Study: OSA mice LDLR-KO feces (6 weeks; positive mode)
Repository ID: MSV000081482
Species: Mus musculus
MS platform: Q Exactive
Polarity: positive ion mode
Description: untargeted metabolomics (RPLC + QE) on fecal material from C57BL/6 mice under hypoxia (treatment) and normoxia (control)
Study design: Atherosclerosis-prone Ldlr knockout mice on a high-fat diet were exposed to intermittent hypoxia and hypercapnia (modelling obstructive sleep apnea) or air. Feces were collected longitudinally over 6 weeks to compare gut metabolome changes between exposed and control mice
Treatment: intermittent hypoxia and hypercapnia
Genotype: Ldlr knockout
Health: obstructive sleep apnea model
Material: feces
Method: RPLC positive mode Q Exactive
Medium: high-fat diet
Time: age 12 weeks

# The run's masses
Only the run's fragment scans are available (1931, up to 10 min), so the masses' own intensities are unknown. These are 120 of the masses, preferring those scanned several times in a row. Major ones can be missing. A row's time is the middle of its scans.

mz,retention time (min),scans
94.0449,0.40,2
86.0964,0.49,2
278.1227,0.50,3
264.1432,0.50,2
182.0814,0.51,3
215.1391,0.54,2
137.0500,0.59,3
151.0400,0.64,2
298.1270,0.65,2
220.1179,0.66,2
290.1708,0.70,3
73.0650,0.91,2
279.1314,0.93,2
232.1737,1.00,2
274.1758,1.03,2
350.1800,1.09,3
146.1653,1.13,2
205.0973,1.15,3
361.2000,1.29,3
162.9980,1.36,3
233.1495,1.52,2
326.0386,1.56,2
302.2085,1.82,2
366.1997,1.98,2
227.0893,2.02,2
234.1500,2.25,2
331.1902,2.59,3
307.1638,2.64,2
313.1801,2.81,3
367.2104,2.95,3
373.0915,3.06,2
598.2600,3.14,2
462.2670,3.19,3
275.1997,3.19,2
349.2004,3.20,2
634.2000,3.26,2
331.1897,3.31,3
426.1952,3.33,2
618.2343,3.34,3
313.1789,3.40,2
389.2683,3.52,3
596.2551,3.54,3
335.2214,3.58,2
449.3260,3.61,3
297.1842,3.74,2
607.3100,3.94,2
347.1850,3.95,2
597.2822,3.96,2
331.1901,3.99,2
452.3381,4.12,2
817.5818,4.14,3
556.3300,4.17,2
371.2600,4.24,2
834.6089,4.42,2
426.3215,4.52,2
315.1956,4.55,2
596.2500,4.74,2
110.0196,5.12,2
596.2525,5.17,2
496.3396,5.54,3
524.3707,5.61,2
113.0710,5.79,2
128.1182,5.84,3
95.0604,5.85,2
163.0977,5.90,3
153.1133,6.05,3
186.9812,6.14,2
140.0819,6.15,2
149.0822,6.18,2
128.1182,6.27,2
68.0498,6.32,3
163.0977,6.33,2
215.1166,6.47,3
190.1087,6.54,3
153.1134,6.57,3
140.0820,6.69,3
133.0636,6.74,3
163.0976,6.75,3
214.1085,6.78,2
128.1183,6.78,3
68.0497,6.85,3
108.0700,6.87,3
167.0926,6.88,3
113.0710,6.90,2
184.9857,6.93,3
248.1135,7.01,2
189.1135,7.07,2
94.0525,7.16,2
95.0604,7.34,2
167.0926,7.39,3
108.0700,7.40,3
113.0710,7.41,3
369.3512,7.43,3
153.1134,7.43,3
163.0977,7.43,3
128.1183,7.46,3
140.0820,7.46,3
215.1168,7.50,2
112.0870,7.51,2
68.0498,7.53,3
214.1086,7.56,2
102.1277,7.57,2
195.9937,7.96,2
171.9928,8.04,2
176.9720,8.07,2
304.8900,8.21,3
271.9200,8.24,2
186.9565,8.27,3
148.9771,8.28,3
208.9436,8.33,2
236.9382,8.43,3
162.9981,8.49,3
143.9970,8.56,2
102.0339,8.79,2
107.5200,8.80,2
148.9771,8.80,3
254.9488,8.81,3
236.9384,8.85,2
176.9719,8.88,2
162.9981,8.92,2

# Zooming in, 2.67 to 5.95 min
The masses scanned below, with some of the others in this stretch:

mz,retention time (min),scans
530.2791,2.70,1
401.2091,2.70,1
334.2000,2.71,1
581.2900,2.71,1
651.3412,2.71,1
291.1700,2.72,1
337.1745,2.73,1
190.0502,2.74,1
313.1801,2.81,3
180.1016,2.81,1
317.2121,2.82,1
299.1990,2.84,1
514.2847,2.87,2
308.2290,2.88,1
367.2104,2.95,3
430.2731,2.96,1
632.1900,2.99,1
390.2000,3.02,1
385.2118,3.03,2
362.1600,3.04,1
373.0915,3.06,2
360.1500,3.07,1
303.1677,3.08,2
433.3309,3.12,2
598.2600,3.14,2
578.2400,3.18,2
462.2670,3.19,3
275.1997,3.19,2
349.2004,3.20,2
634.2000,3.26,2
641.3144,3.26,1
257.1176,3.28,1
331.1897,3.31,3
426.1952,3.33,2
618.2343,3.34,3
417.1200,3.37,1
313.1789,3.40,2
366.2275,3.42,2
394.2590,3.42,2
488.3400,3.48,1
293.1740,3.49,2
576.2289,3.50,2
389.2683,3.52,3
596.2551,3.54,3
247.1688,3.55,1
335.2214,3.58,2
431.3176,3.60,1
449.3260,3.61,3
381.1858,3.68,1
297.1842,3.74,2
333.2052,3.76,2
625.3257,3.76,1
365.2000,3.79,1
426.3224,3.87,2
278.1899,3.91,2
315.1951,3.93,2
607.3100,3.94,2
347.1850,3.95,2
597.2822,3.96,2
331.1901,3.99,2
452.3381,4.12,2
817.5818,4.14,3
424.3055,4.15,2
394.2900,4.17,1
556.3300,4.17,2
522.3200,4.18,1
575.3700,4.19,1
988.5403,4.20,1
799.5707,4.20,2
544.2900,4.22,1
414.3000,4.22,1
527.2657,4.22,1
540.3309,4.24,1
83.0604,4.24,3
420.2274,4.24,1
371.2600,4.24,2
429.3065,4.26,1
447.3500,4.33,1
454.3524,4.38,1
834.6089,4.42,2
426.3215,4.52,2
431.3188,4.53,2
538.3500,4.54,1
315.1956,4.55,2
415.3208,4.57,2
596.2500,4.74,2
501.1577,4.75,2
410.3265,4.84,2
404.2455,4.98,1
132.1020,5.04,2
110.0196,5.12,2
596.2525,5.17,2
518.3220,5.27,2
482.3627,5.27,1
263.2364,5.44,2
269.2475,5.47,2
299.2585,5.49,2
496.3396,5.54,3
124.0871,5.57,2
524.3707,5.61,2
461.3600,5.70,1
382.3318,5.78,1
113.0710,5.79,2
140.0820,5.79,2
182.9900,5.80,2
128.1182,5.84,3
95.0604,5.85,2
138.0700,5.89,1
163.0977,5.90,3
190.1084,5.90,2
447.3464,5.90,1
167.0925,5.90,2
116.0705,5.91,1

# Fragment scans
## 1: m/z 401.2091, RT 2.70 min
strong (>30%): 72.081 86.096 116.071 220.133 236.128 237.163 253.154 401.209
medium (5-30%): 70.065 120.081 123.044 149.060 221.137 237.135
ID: C22H29N2O5+; most likely C22H28N2O5 as [M+H]+. No structure assigned. Estimated probability 0.88.
Annotated peaks:
- 70.065: C4H8N+
- 72.081: C4H10N+
- 86.096: C5H12N+
- 116.071: C5H10NO2+
- 120.081: C8H10N+
- 123.044: C7H7O2+
- 149.060: C9H9O2+
- 220.133: C13H18NO2+
- 236.128: C13H18NO3+
- 237.135: C13H19NO3+•
- 237.163: C18H21+
- 253.154: C13H21N2O3+
- 401.209: C22H29N2O5+ (precursor)
Chance of each structure for C22H28N2O5 [M+H]+:
- O=C(CCc1ccc(O)cc1)NCCCCNC(=O)CCc1ccc(O)c(O)c1 (in silico) (22%)
- not listed (78%)

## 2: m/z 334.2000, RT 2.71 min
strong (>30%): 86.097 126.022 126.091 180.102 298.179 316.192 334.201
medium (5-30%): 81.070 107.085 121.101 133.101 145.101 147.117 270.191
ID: Ion formula probably C19H28NO4+. A better scan would help confirm this. Estimated probability 0.76.
Annotated peaks:
- 81.070: C6H9+
- 86.097: C5H12N+
- 107.085: C8H11+
- 121.101: C9H13+
- 126.091: C7H12NO+
- 133.101: C10H13+
- 145.101: C11H13+
- 147.117: C11H15+
- 180.102: C10H14NO2+
- 298.179: C19H24NO2+ (loss of 2 H2O)
- 316.192: C19H26NO3+ (loss of H2O)
- 334.201: C19H28NO4+ (precursor)

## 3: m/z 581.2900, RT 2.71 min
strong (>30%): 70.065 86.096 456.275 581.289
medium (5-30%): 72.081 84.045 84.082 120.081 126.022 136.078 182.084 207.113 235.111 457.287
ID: By mass alone: 120.081 C8H10N+, 86.096 C5H12N+, 84.082 C5H10N+, 84.045 C4H6NO+, 72.081 C4H10N+, 70.065 C4H8N+. Commonly read as 120.081 (phenylalanine immonium), 86.096 (leucine or isoleucine immonium), 84.082 (lysine or pipecolate immonium), though other structures fit. No confident formula. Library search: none.

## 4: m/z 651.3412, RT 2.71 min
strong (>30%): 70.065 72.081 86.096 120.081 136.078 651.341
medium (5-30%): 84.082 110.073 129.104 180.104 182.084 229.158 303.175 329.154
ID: By mass alone: 120.081 C8H10N+, 86.096 C5H12N+, 84.082 C5H10N+, 72.081 C4H10N+, 70.065 C4H8N+. Commonly read as 120.081 (phenylalanine immonium), 86.096 (leucine or isoleucine immonium), 84.082 (lysine or pipecolate immonium), though other structures fit. No confident formula. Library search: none.

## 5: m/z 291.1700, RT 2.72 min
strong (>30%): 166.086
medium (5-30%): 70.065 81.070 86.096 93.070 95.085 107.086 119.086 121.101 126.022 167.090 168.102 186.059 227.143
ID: By mass alone: 121.101 C9H13+, 119.086 C9H11+, 107.086 C8H11+, 95.085 C7H11+, 93.070 C7H9+, 86.096 C5H12N+, 81.070 C6H9+, 70.065 C4H8N+. Tentative formulas, best first: C16H23N2O3+ 0.40. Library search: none.

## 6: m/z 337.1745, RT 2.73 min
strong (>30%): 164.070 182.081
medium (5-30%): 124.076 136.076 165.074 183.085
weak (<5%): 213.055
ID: Ion formula probably C17H25N2O5+. Another ion of the same compound would help confirm this. Estimated probability 0.78.
Annotated peaks:
- 124.076: C7H10NO+
- 136.076: C8H10NO+
- 164.070: C9H10NO2+
- 182.081: C9H12NO3+

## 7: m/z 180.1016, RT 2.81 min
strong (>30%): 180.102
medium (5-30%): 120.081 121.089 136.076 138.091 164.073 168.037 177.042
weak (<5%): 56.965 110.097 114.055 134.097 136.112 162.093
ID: Composition C10H14NO2+; not identified further. Estimated probability 0.95.
Annotated peaks:
- 110.097: C7H12N+ (loss of C3H2O2)
- 114.055: C5H8NO2+ (loss of C5H6)
- 120.081: C8H10N+ (loss of C2H4O2)
- 121.089: C8H11N+•
- 134.097: C9H12N+ (loss of CH2O2)
- 136.076: C8H10NO+ (loss of C2H4O)
- 136.112: C9H14N+ (loss of CO2)
- 138.091: C8H12NO+ (loss of C2H2O)
- 180.102: C10H14NO2+ (precursor)

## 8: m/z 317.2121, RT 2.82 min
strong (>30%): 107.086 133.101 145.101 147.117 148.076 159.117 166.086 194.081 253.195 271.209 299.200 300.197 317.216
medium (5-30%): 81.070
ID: Losses from the precursor: CH2O2 + H2O to 253.195. By mass alone: 159.117 C12H15+, 147.117 C11H15+, 145.101 C11H13+, 133.101 C10H13+, 107.086 C8H11+, 81.070 C6H9+. No confident formula. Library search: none.

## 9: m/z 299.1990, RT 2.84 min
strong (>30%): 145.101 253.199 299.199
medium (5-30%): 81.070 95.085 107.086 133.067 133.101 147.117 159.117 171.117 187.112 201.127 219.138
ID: By mass alone: 171.117 C13H15+, 159.117 C12H15+, 147.117 C11H15+, 145.101 C11H13+, 133.101 C10H13+, 107.086 C8H11+, 95.085 C7H11+, 81.070 C6H9+. No confident formula. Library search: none.

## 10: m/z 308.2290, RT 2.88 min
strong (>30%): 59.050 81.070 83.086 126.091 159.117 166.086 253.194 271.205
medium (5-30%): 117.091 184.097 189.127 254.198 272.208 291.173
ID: Losses from the precursor: 2 H2O to 272.208, 3 H2O to 254.198. By mass alone: 83.086 C6H11+, 81.070 C6H9+, 59.050 C3H7O+. No confident formula. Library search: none.

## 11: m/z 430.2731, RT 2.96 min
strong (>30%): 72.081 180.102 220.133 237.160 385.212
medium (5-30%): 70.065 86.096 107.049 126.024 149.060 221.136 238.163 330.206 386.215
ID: By mass alone: 86.096 C5H12N+, 72.081 C4H10N+, 70.065 C4H8N+. Commonly read as 86.096 (leucine or isoleucine immonium), though other structures fit. No confident formula. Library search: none.

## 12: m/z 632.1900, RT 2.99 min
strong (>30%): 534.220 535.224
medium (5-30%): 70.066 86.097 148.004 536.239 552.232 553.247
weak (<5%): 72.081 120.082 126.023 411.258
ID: Losses from the precursor: SO3 to 552.232. By mass alone: 86.097 C5H12N+, 70.066 C4H8N+. No confident formula. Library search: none.

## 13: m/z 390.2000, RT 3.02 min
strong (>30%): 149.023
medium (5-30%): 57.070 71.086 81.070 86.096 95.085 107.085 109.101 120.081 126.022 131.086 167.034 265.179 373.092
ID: By mass alone: 131.086 C10H11+, 120.081 C8H10N+, 109.101 C8H13+, 107.085 C8H11+, 95.085 C7H11+, 86.096 C5H12N+, 81.070 C6H9+, 71.086 C5H11+, 57.070 C4H9+. Tentative formulas, best first: C20H28N3O5+ 0.14. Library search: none.

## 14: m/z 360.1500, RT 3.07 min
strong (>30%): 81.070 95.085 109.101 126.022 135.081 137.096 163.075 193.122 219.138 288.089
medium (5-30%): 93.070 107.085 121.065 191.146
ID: By mass alone: 109.101 C8H13+, 107.085 C8H11+, 95.085 C7H11+, 93.070 C7H9+, 81.070 C6H9+. No confident formula. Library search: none.

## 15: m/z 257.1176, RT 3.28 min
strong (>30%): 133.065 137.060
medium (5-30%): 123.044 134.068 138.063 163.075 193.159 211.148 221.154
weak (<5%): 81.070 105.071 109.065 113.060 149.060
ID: C16H17O3+; most likely C16H16O3 as [M+H]+. No structure assigned. Estimated probability 0.80.
Annotated peaks:
- 105.071: C8H9+
- 109.065: C7H9O+
- 123.044: C7H7O2+
- 133.065: C9H9O+
- 137.060: C8H9O2+
- 163.075: C10H11O2+ (loss of C6H6O)
Chance of each structure for C16H16O3 [M+H]+:
- 4-(6-methoxy-3,4-dihydro-2H-chromen-2-yl)phenol, COc1ccc2c(c1)CCC(c1ccc(O)cc1)O2 (9%)
- Xenognosin A, COc1cc(O)ccc1CC=Cc1ccc(O)cc1 (9%)
- 4-(7-methoxy-3,4-dihydro-2H-chromen-3-yl)phenol, COc1ccc2c(c1)OCC(c1ccc(O)cc1)C2 (5%)
- not listed (77%)

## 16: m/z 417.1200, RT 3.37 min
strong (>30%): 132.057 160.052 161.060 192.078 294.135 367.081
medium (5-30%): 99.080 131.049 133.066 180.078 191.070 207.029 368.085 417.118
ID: [M+H]+ of C21H20O9; a weak lead is Clemiscosin D, COc1cc(C2Oc3c(c(OC)cc4ccc(=O)oc34)OC2CO)cc(OC)c1O or something close to it. Estimated probability 0.52. Class: Coumarinolignans.
Annotated peaks:
- 99.080: C6H11O+
- 131.049: C9H7O+
- 132.057: C9H8O+•
- 133.066: C9H9O+
- 160.052: C10H8O2+•
- 161.060: C10H9O2+
- 180.078: C10H12O3+•
- 191.070: C11H11O3+
- 192.078: C11H12O3+•
- 207.029: C10H7O5+
- 367.081: C20H15O7+
- 417.118: C21H21O9+ (precursor)

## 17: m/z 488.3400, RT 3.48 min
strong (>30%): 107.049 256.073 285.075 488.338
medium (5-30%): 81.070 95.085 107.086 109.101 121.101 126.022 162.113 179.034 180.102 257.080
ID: By mass alone: 121.101 C9H13+, 109.101 C8H13+, 107.086 C8H11+, 95.085 C7H11+, 81.070 C6H9+. No confident formula. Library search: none.

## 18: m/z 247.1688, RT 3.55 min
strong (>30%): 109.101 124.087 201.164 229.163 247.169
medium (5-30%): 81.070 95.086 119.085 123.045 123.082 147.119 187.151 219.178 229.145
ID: Composition C16H23O2+; not identified further. A better scan would help confirm this.

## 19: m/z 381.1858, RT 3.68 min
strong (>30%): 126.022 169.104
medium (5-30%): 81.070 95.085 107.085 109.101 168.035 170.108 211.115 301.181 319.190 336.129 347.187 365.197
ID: Losses from the precursor: C2H7N to 336.129. By mass alone: 109.101 C8H13+, 107.085 C8H11+, 95.085 C7H11+, 81.070 C6H9+. No confident formula. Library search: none.

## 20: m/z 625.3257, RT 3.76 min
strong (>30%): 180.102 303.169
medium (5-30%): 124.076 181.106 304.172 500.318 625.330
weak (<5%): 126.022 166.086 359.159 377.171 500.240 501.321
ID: C33H45N4O8+; most likely C33H44N4O8 as [M+H]+. No structure assigned. A better scan would help confirm this. Estimated probability 0.82.
Annotated peaks:
- 124.076: C7H10NO+
- 180.102: C10H14NO2+
- 303.169: C17H23N2O3+
- 625.330: C33H45N4O8+ (precursor)

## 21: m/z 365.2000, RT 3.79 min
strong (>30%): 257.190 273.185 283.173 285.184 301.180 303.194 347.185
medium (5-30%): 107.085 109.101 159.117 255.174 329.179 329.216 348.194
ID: Losses from the precursor: 2 H2O to 329.179. By mass alone: 159.117 C12H15+, 109.101 C8H13+, 107.085 C8H11+. No confident formula. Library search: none.

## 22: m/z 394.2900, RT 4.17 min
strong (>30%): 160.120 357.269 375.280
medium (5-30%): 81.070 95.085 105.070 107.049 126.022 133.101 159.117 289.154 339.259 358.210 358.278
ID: By mass alone: 159.117 C12H15+, 133.101 C10H13+, 105.070 C8H9+, 95.085 C7H11+, 81.070 C6H9+. No confident formula. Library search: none.

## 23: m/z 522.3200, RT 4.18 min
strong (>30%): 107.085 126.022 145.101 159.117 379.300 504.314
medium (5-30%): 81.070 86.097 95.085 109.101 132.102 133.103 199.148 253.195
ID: By mass alone: 159.117 C12H15+, 145.101 C11H13+, 109.101 C8H13+, 107.085 C8H11+, 95.085 C7H11+, 86.097 C5H12N+, 81.070 C6H9+. Commonly read as 86.097 (leucine or isoleucine immonium), though other structures fit. No confident formula. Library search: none.

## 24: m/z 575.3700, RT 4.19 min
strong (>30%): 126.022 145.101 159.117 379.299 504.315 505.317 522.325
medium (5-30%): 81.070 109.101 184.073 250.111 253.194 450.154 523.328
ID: [M+NH4]+ of C29H51NO7S; a weak lead is CC(CCCC(C)C1CCC2C3C(O)CC4CC(O)CCC4(C)C3CC(O)C12C)C(=O)NCCS(=O)(=O)O or something close to it. Estimated probability 0.52. Class: Steroids and steroid derivatives.
Annotated peaks:
- 81.070: C6H9+
- 109.101: C8H13+
- 126.022: C2H8NO3S+
- 145.101: C11H13+
- 159.117: C12H15+
- 250.111: C10H20NO4S+
- 253.194: C19H25+
- 504.315: C29H46NO4S+
- 522.325: C29H48NO5S+ (loss of 2 H2O + NH3)
Chance of each structure for C29H51NO7S [M+NH4]+:
- CC(CCCC(C)C1CCC2C3C(O)CC4CC(O)CCC4(C)C3CC(O)C12C)C(=O)NCCS(=O)(=O)O (27%)
- CC(CCCC(C)C1CCC2C3C(O)CC4CC(O)CC(O)C4(C)C3CCC12C)C(=O)NCCS(=O)(=O)O (3%)
- not listed (70%)

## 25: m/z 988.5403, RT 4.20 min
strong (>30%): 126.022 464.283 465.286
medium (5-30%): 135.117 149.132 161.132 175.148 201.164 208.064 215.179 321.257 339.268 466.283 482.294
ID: By mass alone: 161.132 C12H17+, 149.132 C11H17+, 135.117 C10H15+. No confident formula. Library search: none.

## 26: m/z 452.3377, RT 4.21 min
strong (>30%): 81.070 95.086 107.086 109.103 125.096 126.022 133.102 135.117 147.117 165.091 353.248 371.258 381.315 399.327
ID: Ion formula probably C26H46NO5+. Estimated probability 0.54.
Annotated peaks:
- 81.070: C6H9+
- 95.086: C7H11+
- 107.086: C8H11+
- 125.096: C8H13O+
- 133.102: C10H13+
- 135.117: C10H15+
- 147.117: C11H15+
- 165.091: C10H13O2+
- 353.248: C24H33O2+
- 371.258: C24H35O3+

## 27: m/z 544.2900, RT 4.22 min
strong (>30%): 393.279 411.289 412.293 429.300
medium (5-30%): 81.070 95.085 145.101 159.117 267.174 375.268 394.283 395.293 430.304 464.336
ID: Composition C27H46NO8S+; not identified further. Estimated probability 0.97. Class: Steroids and steroid derivatives.
Annotated peaks:
- 81.070: C6H9+
- 95.085: C7H11+
- 145.101: C11H13+
- 159.117: C12H15+
- 267.174: C19H23O+
- 429.300: C24H45O4S+
- 464.336: C27H46NO5+ (loss of SO3)

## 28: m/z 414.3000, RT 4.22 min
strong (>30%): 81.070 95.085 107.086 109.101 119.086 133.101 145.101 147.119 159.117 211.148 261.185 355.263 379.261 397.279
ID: Ion formula probably C26H40NO3+. Estimated probability 0.78.
Annotated peaks:
- 81.070: C6H9+
- 95.085: C7H11+
- 107.086: C8H11+
- 109.101: C8H13+
- 119.086: C9H11+
- 133.101: C10H13+
- 145.101: C11H13+
- 159.117: C12H15+
- 211.148: C16H19+
- 261.185: C17H25O2+
- 355.263: C24H35O2+ (loss of C2H5NO)
- 379.261: C26H35O2+ (loss of H2O + NH3)

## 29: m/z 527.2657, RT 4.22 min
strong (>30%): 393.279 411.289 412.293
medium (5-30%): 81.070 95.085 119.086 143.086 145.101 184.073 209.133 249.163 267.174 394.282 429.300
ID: C27H43O8S+; most likely C27H42O8S as [M+H]+. No structure assigned. Estimated probability 0.76. Class: Steroids and steroid derivatives.
Annotated peaks:
- 81.070: C6H9+
- 95.085: C7H11+
- 119.086: C9H11+
- 143.086: C11H11+
- 145.101: C11H13+
- 209.133: C16H17+
- 249.163: C19H21+
- 267.174: C19H23O+
- 429.300: C27H41O4+ (loss of H2O4S)

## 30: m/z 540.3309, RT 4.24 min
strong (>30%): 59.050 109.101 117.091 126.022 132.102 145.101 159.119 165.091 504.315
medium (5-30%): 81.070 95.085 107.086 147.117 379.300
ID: Ion formula probably C29H50NO6S+. A better scan would help confirm this. Estimated probability 0.68.
Annotated peaks:
- 59.050: C3H7O+
- 81.070: C6H9+
- 95.085: C7H11+
- 107.086: C8H11+
- 109.101: C8H13+
- 117.091: C6H13O2+
- 126.022: C2H8NO3S+
- 132.102: C6H14NO2+
- 145.101: C11H13+
- 147.117: C11H15+
- 165.091: C10H13O2+
- 379.300: C27H39O+
- 504.315: C29H46NO4S+ (loss of 2 H2O)

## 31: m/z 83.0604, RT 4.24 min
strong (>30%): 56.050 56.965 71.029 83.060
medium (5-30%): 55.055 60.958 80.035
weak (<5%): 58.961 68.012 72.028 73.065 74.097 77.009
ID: Composition C4H7N2+; not identified further. A better scan would help confirm this.

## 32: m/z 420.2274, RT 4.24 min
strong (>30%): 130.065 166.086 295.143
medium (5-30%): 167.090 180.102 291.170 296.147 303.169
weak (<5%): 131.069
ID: Ion formula probably C25H30N3O3+. Estimated probability 0.61.
Annotated peaks:
- 130.065: C9H8N+
- 166.086: C9H12NO2+
- 180.102: C10H14NO2+
- 291.170: C16H23N2O3+
- 295.143: C18H19N2O2+
- 303.169: C17H23N2O3+

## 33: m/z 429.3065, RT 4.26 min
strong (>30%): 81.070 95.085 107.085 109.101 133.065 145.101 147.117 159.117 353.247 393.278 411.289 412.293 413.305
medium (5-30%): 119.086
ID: By mass alone: 159.117 C12H15+, 147.117 C11H15+, 145.101 C11H13+, 119.086 C9H11+, 109.101 C8H13+, 107.085 C8H11+, 95.085 C7H11+, 81.070 C6H9+. No confident formula. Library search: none.

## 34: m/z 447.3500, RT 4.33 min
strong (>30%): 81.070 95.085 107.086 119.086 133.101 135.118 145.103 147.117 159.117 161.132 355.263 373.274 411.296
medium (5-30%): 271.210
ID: Ion formula probably C28H47O4+. A better scan would help confirm this.

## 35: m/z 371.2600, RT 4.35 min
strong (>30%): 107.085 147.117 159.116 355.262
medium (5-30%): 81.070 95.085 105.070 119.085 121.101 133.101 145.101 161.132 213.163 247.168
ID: Composition C24H35O3+; not identified further. Estimated probability 1.00. Class: Steroids and steroid derivatives.
Annotated peaks:
- 81.070: C6H9+
- 95.085: C7H11+
- 105.070: C8H9+
- 107.085: C8H11+
- 119.085: C9H11+
- 121.101: C9H13+
- 133.101: C10H13+
- 145.101: C11H13+
- 147.117: C11H15+
- 159.116: C12H15+
- 161.132: C12H17+
- 213.163: C16H21+
- 247.168: C16H23O2+

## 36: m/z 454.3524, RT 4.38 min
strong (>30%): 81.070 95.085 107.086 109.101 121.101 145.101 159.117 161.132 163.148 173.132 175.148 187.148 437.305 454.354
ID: Ion formula probably C26H48NO5+. Estimated probability 0.88.
Annotated peaks:
- 81.070: C6H9+
- 95.085: C7H11+
- 107.086: C8H11+
- 109.101: C8H13+
- 121.101: C9H13+
- 145.101: C11H13+
- 159.117: C12H15+
- 161.132: C12H17+
- 163.148: C12H19+
- 173.132: C13H17+
- 175.148: C13H19+
- 187.148: C14H19+
- 454.354: C26H48NO5+ (precursor)
Chance of each structure for C26H44O5 [M+NH4]+:
- CCC1C(O)C2C3CCC(C(C)CCC(=O)O)C3(C)CC(O)C2C2(C)CCC(O)CC12 (9%)
- CCOC(=O)CCC(C)C1CCC2C3C(O)C(O)C4CC(O)CCC4(C)C3CCC12C (7%)
- not listed (84%)

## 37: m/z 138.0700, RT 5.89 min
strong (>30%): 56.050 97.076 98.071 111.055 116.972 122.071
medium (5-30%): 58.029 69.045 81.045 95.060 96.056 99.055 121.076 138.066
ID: No confident formula. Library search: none.

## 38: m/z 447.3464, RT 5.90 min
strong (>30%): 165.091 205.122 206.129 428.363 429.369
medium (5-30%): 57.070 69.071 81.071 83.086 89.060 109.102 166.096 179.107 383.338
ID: Ion formula probably C28H47O4+. A better scan would help confirm this. Estimated probability 0.72.
Annotated peaks:
- 57.070: C4H9+
- 69.071: C5H9+
- 81.071: C6H9+
- 83.086: C6H11+
- 109.102: C8H13+
- 165.091: C10H13O2+
- 179.107: C11H15O2+
- 205.122: C13H17O2+
- 206.129: C13H18O2+•

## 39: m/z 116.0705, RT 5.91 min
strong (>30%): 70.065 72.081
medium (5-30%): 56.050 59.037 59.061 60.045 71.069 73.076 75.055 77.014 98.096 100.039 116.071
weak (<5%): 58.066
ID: [M+H]+ of C5H9NO2, probably Proline, O=C(O)C1CCCN1. Estimated probability 0.71. Class: Carboxylic acids and derivatives.
Annotated peaks:
- 56.050: C3H6N+ (loss of C2H4O2)
- 58.066: C3H8N+ (loss of C2H2O2)
- 60.045: C2H6NO+ (loss of C3H4O)
- 70.065: C4H8N+ pyrrolinium (proline/pyrrolidine immonium)
- 72.081: C4H10N+ (loss of CO2)
- 100.039: C4H6NO2+ (loss of CH4)
- 116.071: C5H10NO2+ (precursor)
Chance of each structure for C5H9NO2 [M+H]+:
- Proline, O=C(O)C1CCCN1 (71%)
- 2-(prop-1-enylamino)acetic acid, CC=CNCC(=O)O (5%)
- not listed (24%)

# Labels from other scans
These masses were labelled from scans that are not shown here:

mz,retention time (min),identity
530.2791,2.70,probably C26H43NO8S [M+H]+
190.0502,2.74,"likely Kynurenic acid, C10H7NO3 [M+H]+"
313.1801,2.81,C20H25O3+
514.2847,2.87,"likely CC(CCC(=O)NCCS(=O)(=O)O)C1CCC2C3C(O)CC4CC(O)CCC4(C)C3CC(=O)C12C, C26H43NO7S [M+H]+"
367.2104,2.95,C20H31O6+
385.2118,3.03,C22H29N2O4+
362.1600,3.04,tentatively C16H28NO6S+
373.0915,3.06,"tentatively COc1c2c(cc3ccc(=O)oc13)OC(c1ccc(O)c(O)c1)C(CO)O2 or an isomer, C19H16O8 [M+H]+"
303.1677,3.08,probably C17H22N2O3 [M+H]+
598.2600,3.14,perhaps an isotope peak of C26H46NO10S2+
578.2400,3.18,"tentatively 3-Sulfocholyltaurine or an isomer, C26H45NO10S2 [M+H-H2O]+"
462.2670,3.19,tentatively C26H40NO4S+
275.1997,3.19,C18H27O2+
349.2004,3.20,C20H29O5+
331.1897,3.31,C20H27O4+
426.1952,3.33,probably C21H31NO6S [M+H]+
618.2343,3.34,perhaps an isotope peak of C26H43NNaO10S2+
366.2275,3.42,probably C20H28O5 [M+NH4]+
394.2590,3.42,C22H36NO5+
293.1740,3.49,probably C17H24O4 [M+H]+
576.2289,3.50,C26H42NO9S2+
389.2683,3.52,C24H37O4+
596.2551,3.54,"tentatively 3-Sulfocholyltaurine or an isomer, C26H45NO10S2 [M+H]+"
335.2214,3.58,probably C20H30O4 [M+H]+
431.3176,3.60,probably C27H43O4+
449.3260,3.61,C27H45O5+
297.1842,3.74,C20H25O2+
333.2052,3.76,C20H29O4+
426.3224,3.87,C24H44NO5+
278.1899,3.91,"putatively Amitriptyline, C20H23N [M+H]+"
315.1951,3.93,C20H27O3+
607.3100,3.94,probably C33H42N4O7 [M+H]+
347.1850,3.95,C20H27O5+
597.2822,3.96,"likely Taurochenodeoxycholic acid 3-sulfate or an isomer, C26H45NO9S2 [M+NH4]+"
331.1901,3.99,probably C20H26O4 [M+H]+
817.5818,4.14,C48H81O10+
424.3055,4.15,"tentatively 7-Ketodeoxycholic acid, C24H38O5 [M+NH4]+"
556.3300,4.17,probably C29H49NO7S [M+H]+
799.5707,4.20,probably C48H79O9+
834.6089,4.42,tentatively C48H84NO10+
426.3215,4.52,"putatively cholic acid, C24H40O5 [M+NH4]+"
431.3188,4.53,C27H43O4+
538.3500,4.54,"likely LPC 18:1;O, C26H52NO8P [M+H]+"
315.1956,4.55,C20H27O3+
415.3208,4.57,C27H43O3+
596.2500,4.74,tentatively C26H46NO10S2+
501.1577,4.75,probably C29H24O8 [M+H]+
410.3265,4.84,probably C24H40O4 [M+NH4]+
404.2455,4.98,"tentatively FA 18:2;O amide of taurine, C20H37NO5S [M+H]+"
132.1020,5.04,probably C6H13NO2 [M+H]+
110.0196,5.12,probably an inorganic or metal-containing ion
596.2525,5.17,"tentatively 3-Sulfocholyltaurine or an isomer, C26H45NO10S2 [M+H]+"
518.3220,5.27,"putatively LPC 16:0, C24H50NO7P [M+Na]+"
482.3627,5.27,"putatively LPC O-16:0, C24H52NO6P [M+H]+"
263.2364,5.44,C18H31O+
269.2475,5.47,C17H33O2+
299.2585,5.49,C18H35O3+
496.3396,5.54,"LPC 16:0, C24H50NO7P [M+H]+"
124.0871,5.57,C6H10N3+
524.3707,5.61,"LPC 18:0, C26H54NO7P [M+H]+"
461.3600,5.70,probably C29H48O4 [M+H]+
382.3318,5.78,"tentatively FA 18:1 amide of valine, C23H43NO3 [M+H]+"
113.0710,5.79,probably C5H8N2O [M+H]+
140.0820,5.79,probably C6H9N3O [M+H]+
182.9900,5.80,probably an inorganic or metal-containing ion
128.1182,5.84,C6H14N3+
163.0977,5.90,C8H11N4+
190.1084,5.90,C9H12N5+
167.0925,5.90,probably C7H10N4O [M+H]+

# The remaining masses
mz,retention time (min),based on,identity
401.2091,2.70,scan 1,probably C22H28N2O5 [M+H]+
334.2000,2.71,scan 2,tentatively C19H28NO4+
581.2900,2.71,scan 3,not assigned
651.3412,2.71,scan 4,not assigned
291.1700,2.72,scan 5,not assigned
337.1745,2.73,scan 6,tentatively C17H25N2O5+
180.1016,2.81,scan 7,C10H14NO2+
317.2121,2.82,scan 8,not assigned
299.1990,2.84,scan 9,not assigned
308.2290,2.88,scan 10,not assigned
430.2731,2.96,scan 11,not assigned
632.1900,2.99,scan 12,not assigned
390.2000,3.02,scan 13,not assigned
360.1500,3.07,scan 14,not assigned
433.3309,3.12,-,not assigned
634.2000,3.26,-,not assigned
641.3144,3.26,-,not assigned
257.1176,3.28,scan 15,probably C16H16O3 [M+H]+
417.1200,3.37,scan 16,"tentatively Clemiscosin D or an isomer, C21H20O9 [M+H]+"
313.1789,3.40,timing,probably [M+H-2H2O]+ of the molecule that gives 366.2275 (C20H28O5)
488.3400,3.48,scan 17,not assigned
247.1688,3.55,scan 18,probably C16H23O2+
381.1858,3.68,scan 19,not assigned
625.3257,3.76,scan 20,probably C33H44N4O8 [M+H]+
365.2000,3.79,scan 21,not assigned
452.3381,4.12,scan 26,tentatively C26H46NO5+
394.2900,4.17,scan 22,not assigned
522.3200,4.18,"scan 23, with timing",probably [M+H-2H2O]+ of the molecule that gives 575.3700 (C29H51NO7S)
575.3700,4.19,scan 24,"tentatively CC(CCCC(C)C1CCC2C3C(O)CC4CC(O)CCC4(C)C3CC(O)C12C)C(=O)NCCS(=O)(=O)O or an isomer, C29H51NO7S [M+NH4]+"
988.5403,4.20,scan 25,not assigned
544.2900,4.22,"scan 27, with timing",probably [M+NH4]+ of the molecule that gives 527.2657 (C27H42O8S)
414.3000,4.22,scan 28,tentatively C26H40NO3+
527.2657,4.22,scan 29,probably C27H42O8S [M+H]+
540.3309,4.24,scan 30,tentatively C29H50NO6S+
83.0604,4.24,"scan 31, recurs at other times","probably C4H7N2+ (perhaps background, or a peak's tail)"
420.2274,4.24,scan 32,tentatively C25H30N3O3+
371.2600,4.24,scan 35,C24H35O3+
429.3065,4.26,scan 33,not assigned
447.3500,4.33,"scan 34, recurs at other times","tentatively C28H47O4+ (perhaps background, or a peak's tail)"
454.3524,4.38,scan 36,tentatively C26H48NO5+
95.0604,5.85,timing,probably [M+H-H2O]+ of the molecule that gives 113.0710 (C5H8N2O)
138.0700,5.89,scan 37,not assigned
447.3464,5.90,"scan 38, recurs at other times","tentatively C28H47O4+ (perhaps background, or a peak's tail)"
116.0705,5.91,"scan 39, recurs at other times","likely Proline, C5H9NO2 [M+H]+ (perhaps background, or a peak's tail)"

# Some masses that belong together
- At 3.42 min, 2 masses probably come from one molecule, C20H28O5: 366.2275 [M+NH4]+ and 313.1789 [M+H-2H2O]+.
- At 4.19 min, 2 masses probably come from one molecule, tentatively CC(CCCC(C)C1CCC2C3C(O)CC4CC(O)CCC4(C)C3CC(O)C12C)C(=O)NCCS(=O)(=O)O or an isomer (C29H51NO7S): 575.3700 [M+NH4]+ and 522.3200 [M+H-2H2O]+.
- At 4.22 min, 2 masses probably come from one molecule, C27H42O8S: 527.2657 [M+H]+ and 544.2900 [M+NH4]+.
- At 5.79 min, 2 masses probably come from one molecule, C5H8N2O: 113.0710 [M+H]+ and 95.0604 [M+H-H2O]+.